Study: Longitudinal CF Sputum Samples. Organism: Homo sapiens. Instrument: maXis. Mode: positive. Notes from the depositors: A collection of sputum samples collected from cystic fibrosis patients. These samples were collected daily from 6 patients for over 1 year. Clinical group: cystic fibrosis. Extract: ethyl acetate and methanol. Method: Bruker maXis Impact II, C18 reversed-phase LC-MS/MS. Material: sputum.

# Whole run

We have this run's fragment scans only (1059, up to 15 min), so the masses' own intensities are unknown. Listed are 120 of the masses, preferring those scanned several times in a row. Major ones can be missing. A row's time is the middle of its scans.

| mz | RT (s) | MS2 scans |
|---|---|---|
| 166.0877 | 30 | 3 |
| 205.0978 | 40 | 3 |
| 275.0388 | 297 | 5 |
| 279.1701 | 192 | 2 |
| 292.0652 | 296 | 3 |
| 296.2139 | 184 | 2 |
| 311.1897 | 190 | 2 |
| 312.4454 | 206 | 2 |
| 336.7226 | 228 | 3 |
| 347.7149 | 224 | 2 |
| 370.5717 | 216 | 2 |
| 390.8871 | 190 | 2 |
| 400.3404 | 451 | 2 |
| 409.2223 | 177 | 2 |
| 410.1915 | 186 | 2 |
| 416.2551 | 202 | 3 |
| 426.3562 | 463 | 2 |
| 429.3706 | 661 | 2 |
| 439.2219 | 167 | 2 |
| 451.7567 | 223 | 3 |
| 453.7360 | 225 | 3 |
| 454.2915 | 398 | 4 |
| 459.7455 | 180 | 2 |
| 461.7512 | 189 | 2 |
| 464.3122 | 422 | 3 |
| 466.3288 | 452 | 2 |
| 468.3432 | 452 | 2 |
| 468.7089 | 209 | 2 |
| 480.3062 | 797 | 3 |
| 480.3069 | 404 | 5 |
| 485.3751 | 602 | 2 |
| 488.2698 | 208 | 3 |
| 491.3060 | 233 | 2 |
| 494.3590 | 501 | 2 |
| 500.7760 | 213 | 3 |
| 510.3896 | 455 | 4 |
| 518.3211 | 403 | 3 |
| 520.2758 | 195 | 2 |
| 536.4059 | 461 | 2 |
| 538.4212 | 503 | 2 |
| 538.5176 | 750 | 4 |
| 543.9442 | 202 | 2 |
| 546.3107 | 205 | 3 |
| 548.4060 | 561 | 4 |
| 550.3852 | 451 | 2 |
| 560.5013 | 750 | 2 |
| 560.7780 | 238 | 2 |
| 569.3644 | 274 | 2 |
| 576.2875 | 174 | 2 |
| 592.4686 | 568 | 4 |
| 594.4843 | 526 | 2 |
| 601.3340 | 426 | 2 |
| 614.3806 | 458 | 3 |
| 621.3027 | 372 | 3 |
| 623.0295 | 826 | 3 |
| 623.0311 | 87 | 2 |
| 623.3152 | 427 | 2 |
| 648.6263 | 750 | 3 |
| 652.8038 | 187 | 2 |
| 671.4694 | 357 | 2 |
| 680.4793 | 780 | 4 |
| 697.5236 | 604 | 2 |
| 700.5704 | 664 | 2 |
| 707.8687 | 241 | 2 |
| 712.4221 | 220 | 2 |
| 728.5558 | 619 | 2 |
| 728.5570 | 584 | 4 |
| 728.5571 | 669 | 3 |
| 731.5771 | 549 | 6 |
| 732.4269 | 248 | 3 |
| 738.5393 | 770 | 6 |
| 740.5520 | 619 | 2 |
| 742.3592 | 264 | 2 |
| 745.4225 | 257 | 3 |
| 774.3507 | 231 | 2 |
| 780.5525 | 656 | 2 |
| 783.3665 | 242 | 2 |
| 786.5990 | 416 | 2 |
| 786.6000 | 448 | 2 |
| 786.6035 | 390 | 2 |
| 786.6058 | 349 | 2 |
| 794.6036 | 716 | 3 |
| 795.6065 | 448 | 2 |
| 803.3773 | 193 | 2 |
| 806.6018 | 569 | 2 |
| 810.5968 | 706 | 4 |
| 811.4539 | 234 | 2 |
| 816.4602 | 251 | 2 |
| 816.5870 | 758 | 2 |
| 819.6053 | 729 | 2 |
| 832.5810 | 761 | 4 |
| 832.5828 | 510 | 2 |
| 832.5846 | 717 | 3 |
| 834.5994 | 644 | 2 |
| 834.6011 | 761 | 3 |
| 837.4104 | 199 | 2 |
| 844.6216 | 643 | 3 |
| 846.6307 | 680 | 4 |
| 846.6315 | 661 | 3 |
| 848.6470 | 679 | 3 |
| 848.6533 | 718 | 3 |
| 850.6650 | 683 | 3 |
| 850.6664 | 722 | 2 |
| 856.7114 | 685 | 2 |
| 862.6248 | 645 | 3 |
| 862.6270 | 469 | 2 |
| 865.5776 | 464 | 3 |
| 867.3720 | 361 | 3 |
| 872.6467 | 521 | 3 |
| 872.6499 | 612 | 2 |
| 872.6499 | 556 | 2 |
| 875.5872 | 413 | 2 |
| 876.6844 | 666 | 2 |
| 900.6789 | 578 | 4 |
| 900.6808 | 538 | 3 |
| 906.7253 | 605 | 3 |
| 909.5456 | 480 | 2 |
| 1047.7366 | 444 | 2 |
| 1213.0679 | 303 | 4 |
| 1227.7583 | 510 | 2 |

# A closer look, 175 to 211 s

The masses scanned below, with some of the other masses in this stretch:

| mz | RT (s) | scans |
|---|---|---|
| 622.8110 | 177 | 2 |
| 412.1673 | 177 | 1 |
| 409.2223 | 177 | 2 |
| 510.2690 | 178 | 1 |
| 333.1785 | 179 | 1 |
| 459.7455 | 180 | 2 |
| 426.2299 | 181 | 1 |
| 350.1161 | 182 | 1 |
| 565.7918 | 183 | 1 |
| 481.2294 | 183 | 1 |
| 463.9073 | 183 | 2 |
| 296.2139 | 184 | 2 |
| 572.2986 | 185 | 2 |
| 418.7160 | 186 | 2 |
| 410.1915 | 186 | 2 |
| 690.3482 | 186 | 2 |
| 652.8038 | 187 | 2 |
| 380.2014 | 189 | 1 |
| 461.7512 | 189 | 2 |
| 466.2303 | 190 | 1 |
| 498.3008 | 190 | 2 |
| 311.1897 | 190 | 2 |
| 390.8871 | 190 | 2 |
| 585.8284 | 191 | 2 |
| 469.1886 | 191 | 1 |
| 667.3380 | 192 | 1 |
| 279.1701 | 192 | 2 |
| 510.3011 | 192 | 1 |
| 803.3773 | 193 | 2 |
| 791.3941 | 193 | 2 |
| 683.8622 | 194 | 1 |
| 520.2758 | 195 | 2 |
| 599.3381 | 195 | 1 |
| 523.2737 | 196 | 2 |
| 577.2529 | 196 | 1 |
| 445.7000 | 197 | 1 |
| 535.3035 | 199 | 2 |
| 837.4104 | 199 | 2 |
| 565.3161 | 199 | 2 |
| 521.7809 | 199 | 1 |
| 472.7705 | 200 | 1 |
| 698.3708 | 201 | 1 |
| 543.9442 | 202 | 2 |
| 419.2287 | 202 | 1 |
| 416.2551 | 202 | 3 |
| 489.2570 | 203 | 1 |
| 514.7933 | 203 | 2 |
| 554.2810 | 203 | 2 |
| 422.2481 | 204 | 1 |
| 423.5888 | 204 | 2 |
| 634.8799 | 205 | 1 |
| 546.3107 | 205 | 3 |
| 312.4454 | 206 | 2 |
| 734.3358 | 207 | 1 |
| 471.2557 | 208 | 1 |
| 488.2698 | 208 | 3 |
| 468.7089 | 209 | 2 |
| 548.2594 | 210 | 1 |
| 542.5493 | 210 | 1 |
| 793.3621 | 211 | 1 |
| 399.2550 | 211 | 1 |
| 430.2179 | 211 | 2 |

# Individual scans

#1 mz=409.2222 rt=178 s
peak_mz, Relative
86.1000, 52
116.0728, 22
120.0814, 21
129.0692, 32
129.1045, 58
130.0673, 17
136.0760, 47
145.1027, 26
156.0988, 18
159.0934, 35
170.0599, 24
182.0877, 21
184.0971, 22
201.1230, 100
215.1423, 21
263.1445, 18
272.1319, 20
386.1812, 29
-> Fragments with one fitting formula: 145.1027 C11H13+, 120.0814 C8H10N+.

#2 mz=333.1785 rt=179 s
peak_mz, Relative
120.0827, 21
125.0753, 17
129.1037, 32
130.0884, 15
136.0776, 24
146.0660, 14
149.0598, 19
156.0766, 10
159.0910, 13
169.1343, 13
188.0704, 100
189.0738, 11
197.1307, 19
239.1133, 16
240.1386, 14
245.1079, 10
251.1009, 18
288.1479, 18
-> Fragments with one fitting formula: 136.0776 C8H10NO+, 129.1037 C6H13N2O+, 120.0827 C8H10N+.

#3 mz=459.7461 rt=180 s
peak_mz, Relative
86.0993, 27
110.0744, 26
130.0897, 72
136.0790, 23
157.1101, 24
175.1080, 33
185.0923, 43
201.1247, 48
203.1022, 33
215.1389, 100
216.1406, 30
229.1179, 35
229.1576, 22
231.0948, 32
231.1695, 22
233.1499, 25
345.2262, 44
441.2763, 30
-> Unknown.

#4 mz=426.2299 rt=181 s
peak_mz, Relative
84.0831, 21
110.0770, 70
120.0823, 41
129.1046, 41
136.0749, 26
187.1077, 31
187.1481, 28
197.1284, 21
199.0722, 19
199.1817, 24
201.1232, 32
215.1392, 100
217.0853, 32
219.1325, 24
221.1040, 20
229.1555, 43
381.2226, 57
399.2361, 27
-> Fragments with one fitting formula: 120.0823 C8H10N+.

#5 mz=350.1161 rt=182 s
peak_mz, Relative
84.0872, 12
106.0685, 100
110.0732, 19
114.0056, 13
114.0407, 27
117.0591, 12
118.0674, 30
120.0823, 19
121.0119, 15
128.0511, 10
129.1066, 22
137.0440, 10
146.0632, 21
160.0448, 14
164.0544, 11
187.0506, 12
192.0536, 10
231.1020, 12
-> [M+H]+ of C16H19N3O4S; probably Ampicillin, CC1(C)SC2C(NC(=O)C(N)c3ccccc3)C(=O)N2C1C(=O)O or a near isomer. Likely class: Lactams.
Assigned peaks: m/z 106.0685 C4H12NS+; m/z 114.0056 C3H2N2O3+•; m/z 117.0591 C8H7N+•; m/z 120.0823 C8H10N+; m/z 121.0119 C7H5S+; m/z 128.0511 C9H6N+; m/z 160.0448 C6H10NO2S+ (C10H10N2O2 lost); m/z 164.0544 C9H10NS+ (C7H10N2O4 lost); m/z 187.0506 C10H7N2O2+ (C6H13NO2S lost); m/z 192.0536 C9H8N2O3+•

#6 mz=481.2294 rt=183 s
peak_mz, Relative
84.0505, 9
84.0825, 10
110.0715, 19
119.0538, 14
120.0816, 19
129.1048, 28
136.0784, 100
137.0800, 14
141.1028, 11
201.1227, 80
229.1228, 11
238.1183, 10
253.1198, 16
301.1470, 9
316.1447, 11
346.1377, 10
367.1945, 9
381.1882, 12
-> Fragments with one fitting formula: 120.0816 C8H10N+, 110.0715 C5H8N3+.

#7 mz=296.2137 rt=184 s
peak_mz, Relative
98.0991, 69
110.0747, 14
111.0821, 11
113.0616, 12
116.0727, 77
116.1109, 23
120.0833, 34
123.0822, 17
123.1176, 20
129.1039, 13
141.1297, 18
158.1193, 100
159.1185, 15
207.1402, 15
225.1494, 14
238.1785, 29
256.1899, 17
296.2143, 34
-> Fragments with one fitting formula: 159.1185 C12H15+, 123.1176 C9H15+.

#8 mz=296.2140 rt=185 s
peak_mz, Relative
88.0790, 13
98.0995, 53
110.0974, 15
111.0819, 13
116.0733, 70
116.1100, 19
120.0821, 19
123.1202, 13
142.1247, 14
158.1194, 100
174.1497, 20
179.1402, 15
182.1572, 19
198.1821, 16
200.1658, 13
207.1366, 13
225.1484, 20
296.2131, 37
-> Fragments with one fitting formula: 120.0821 C8H10N+, 110.0974 C7H12N+.

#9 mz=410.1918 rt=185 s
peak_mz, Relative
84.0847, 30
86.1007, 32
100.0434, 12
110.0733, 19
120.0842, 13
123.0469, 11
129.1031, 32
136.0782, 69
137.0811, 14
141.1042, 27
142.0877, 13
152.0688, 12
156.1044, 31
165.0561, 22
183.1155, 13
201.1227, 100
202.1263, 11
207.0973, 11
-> Composition C19H28N3O7+; not identified further. A better scan would help confirm this.

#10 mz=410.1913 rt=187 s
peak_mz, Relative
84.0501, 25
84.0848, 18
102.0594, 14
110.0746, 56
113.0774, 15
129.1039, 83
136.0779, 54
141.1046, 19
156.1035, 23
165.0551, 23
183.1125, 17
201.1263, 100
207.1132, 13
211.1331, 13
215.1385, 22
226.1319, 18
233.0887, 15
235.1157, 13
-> Composition C19H28N3O7+; not identified further. A better scan would help confirm this.

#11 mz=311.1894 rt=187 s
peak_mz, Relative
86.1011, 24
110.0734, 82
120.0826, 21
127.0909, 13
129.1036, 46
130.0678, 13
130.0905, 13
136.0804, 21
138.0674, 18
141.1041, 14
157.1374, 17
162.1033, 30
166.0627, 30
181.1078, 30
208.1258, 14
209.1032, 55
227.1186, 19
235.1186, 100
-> Fragments with one fitting formula: 141.1041 C7H13N2O+, 129.1036 C6H13N2O+, 120.0826 C8H10N+.

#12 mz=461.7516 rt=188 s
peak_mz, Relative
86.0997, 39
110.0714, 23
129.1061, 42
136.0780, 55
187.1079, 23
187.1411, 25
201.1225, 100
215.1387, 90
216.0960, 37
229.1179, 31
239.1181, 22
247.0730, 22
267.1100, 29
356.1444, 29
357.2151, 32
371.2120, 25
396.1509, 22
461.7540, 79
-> Fragments with one fitting formula: 110.0714 C5H8N3+.

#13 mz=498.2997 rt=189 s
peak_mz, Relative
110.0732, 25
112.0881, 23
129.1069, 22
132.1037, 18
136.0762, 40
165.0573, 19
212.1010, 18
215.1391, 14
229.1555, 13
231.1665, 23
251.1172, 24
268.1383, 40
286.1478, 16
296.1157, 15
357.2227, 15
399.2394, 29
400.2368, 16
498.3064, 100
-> Ion C22H40N7O6+, likely [M+H]+ of C22H39N7O6; structure open. A better scan would help confirm this.
Assigned peaks: m/z 112.0881 C5H10N3+; m/z 132.1037 C6H14NO2+; m/z 136.0762 C8H10NO+; m/z 165.0573 C12H7N+•; m/z 229.1555 C11H21N2O3+; m/z 296.1157 C14H18NO6+; m/z 399.2394 C17H31N6O5+ (C5H9NO lost); m/z 400.2368 C21H30N5O3+; m/z 498.3064 precursor
Possible structures for C22H39N7O6 [M+H]+ (probability): CC(C)CC(NC(=O)C(CCCNC(=N)N)NC(=O)C1CCC(=O)N1)C(=O)NC(C(=O)O)C(C)C (in silico), p=0.10; CCC(C)C(NC(=O)C(CCCNC(=N)N)NC(=O)C1CCC(=O)N1)C(=O)NC(C(=O)O)C(C)C (in silico), p=0.04; not listed, p=0.86

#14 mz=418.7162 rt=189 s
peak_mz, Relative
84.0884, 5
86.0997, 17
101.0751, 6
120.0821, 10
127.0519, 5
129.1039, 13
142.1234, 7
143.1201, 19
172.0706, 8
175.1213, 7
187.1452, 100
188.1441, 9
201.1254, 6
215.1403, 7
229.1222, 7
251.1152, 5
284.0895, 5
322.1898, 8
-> Fragments with one fitting formula: 129.1039 C6H13N2O+, 120.0821 C8H10N+.

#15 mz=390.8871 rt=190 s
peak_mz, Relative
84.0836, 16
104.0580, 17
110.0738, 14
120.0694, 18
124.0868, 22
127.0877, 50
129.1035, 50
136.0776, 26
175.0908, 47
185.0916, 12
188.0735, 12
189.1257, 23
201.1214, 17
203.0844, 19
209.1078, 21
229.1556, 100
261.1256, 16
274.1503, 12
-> Fragments with one fitting formula: 136.0776 C8H10NO+, 129.1035 C6H13N2O+.

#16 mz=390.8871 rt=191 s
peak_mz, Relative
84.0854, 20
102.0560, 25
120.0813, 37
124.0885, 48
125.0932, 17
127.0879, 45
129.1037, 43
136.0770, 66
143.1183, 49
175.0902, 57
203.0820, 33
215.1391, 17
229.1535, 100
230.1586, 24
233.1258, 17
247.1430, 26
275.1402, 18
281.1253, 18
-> Fragments with one fitting formula: 136.0770 C8H10NO+, 129.1037 C6H13N2O+, 127.0879 C6H11N2O+, 120.0813 C8H10N+, 102.0560 C4H8NO2+.

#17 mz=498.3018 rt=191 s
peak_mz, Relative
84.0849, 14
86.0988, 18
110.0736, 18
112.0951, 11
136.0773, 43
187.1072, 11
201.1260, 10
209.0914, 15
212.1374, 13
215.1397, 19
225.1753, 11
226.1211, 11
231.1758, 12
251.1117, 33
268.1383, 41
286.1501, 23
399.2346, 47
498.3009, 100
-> Fragments with one fitting formula: 136.0773 C8H10NO+.

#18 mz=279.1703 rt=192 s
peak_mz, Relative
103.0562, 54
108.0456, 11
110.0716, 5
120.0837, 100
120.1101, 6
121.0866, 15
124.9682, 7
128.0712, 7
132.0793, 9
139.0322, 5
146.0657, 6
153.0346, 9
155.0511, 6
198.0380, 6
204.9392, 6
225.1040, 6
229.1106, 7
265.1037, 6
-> Ion C15H23N2O3+, likely [M+H]+ of C15H22N2O3; structure open. Much of the strong signal is not assigned to this ion.

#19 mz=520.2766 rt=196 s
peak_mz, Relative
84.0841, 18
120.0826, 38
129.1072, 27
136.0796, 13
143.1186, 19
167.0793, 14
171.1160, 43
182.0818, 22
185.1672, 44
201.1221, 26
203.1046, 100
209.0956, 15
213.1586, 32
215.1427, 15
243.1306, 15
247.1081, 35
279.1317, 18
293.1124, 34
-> Ion formula probably C25H38N5O7+. A better scan would help confirm this.
Assigned peaks: m/z 120.0826 C8H10N+; m/z 143.1186 C7H15N2O+; m/z 182.0818 C9H12NO3+; m/z 185.1672 C10H21N2O+; m/z 203.1046 C8H15N2O4+; m/z 209.0956 C13H11N3+•; m/z 215.1427 C13H17N3+•; m/z 243.1306 C6H19N4O6+; m/z 279.1317 C9H19N4O6+; m/z 293.1124 C9H17N4O7+
Possible structures for C25H37N5O7 [M+H]+ (probability): CCOC(=O)C(NC(=O)CNC(=O)C(Cc1ccccc1)NC(=O)C(CC(C)C)NC(=O)CN)C(C)=O, p=0.10; CCC(C)C(NC(=O)C(CC(C)C)NC(=O)O)C(=O)C(=O)NCC(=O)NC(Cc1ccccc1)C(N)=O, p=0.04; not listed, p=0.86

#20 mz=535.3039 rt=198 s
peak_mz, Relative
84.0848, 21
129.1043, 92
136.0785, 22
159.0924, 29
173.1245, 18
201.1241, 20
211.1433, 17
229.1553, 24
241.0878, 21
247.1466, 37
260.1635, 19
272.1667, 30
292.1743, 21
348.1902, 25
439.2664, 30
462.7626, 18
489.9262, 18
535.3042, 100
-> Fragments with one fitting formula: 159.0924 C10H11N2+.

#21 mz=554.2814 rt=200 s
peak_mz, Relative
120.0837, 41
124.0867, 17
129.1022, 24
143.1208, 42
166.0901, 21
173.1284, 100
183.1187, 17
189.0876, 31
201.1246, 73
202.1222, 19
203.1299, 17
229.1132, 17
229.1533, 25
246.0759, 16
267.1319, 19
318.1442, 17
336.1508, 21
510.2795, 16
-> Ion C25H40N5O9+, likely [M+H]+ of C25H39N5O9; structure open. A better scan would help confirm this.
Assigned peaks: m/z 124.0867 C6H10N3+; m/z 129.1022 C6H13N2O+; m/z 183.1187 C14H15+; m/z 189.0876 C7H13N2O4+; m/z 201.1246 C9H17N2O3+; m/z 267.1319 C8H19N4O6+

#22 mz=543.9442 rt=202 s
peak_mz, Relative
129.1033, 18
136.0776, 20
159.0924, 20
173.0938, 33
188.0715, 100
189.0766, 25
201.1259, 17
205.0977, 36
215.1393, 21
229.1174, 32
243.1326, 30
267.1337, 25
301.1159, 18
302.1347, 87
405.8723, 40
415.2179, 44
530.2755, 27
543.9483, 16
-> Fragments with one fitting formula: 159.0924 C10H11N2+, 136.0776 C8H10NO+.

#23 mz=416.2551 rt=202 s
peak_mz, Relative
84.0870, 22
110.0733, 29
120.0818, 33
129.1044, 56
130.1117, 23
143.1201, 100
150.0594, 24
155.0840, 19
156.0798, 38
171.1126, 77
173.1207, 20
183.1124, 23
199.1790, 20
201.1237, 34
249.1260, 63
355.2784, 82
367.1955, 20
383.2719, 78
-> Fragments with one fitting formula: 120.0818 C8H10N+.

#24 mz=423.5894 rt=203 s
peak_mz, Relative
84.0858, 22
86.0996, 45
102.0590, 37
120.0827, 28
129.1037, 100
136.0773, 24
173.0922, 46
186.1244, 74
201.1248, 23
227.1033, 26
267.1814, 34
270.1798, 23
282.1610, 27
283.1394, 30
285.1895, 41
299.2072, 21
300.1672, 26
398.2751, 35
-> Fragments with one fitting formula: 136.0773 C8H10NO+, 129.1037 C6H13N2O+, 120.0827 C8H10N+.

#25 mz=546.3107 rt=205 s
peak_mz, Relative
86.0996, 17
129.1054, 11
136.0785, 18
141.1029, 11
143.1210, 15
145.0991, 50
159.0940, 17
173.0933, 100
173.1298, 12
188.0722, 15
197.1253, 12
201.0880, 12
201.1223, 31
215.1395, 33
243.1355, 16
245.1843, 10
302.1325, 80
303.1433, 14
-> Ion formula probably C24H44N5O9+.
Assigned peaks: m/z 141.1029 C7H13N2O+; m/z 145.0991 C6H13N2O2+; m/z 173.0933 C7H13N2O3+; m/z 173.1298 C8H17N2O2+; m/z 188.0722 C11H10NO2+; m/z 197.1253 C5H17N4O4+; m/z 201.0880 C8H13N2O4+; m/z 215.1395 C10H19N2O3+; m/z 243.1355 C11H19N2O4+; m/z 302.1325 C7H20N5O8+; m/z 303.1433 C9H23N2O9+

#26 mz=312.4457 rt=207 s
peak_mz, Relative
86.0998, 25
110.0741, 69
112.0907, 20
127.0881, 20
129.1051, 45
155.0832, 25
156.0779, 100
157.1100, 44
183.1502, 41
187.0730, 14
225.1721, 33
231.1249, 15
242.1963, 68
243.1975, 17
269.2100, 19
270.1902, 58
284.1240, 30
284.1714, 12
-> No confident match or formula.

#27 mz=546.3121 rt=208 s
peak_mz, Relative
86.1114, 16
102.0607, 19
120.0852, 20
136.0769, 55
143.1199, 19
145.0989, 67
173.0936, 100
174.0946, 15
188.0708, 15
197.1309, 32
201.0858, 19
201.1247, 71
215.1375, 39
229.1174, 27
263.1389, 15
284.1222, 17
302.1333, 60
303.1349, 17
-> Fragments with one fitting formula: 143.1199 C7H15N2O+.

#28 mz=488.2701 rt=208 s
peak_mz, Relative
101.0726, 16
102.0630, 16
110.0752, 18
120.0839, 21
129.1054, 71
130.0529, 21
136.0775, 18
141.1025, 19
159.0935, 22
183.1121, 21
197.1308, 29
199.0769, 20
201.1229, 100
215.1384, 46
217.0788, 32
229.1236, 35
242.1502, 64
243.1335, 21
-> Ion C21H38N5O8+, likely [M+H]+ of C21H37N5O8; structure open. A better scan would help confirm this.
Assigned peaks: m/z 101.0726 C4H9N2O+; m/z 130.0529 C8H6N2+•; m/z 136.0775 C8H10NO+; m/z 141.1025 C7H13N2O+; m/z 159.0935 C10H11N2+; m/z 183.1121 C7H13N5O+•; m/z 197.1308 C10H17N2O2+; m/z 199.0769 C13H11O2+; m/z 229.1236 C15H17O2+; m/z 242.1502 C11H20N3O3+; m/z 243.1335 C9H17N5O3+•

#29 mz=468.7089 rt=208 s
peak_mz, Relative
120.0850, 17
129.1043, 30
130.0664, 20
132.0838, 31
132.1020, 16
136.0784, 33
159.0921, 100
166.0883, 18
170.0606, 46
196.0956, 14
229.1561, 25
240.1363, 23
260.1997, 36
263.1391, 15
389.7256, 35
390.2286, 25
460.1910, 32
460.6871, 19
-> Fragments with one fitting formula: 159.0921 C10H11N2+, 130.0664 C9H8N+.

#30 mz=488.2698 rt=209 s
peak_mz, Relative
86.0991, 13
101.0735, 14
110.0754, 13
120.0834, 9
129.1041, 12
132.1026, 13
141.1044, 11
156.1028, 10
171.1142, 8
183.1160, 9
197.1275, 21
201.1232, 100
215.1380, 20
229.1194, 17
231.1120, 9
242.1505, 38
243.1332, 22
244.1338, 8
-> Ion C21H38N5O8+, likely [M+H]+ of C21H37N5O8; structure open.
Assigned peaks: m/z 129.1041 C6H13N2O+; m/z 132.1026 C6H14NO2+; m/z 156.1028 C8H14NO2+; m/z 171.1142 C8H15N2O2+; m/z 197.1275 C8H15N5O+•; m/z 229.1194 C10H17N2O4+; m/z 242.1505 C11H20N3O3+; m/z 243.1332 C6H19N4O6+

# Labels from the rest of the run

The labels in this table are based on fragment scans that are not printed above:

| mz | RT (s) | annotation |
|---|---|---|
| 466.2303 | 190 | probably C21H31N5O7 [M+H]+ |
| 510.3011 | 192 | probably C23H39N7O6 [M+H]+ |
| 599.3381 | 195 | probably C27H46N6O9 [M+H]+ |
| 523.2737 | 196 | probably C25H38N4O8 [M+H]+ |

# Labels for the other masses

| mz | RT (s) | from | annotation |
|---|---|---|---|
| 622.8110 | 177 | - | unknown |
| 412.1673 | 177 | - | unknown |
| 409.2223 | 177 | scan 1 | unknown |
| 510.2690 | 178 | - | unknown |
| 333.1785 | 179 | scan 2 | unknown |
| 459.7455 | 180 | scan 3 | unknown |
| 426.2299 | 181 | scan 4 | unknown |
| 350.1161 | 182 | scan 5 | likely Ampicillin or an isomer, C16H19N3O4S [M+H]+ |
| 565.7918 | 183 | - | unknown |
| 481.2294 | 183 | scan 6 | unknown |
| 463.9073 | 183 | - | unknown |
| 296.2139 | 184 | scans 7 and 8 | unknown |
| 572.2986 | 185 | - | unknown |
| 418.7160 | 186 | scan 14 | unknown |
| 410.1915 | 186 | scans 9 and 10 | probably C19H28N3O7+ |
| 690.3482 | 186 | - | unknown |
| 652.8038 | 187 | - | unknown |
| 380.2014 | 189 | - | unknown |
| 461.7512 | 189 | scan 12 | unknown |
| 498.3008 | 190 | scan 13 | probably C22H39N7O6 [M+H]+ |
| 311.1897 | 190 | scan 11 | unknown |
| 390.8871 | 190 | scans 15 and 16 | unknown |
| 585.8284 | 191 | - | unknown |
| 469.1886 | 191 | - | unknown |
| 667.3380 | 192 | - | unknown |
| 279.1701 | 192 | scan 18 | probably C15H22N2O3 [M+H]+ (the spectrum may be mixed) |
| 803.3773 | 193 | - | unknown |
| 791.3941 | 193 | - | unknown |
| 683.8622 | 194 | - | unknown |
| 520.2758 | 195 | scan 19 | tentatively C25H38N5O7+ |
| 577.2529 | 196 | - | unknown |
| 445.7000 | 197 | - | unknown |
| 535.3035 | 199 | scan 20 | unknown |
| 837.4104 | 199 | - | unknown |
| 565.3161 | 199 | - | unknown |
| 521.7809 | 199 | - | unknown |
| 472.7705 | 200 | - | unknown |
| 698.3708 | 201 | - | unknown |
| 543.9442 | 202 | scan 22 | unknown |
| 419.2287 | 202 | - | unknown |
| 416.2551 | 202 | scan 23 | unknown |
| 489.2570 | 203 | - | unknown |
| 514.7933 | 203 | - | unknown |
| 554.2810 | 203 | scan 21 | probably C25H39N5O9 [M+H]+ |
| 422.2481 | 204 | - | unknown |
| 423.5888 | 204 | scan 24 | unknown |
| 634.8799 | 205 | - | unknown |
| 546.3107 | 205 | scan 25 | tentatively C24H44N5O9+ |
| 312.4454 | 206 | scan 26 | unknown |
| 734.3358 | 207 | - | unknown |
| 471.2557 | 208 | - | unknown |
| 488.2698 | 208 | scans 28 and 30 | probably C21H37N5O8 [M+H]+ |
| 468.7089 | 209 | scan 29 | unknown |
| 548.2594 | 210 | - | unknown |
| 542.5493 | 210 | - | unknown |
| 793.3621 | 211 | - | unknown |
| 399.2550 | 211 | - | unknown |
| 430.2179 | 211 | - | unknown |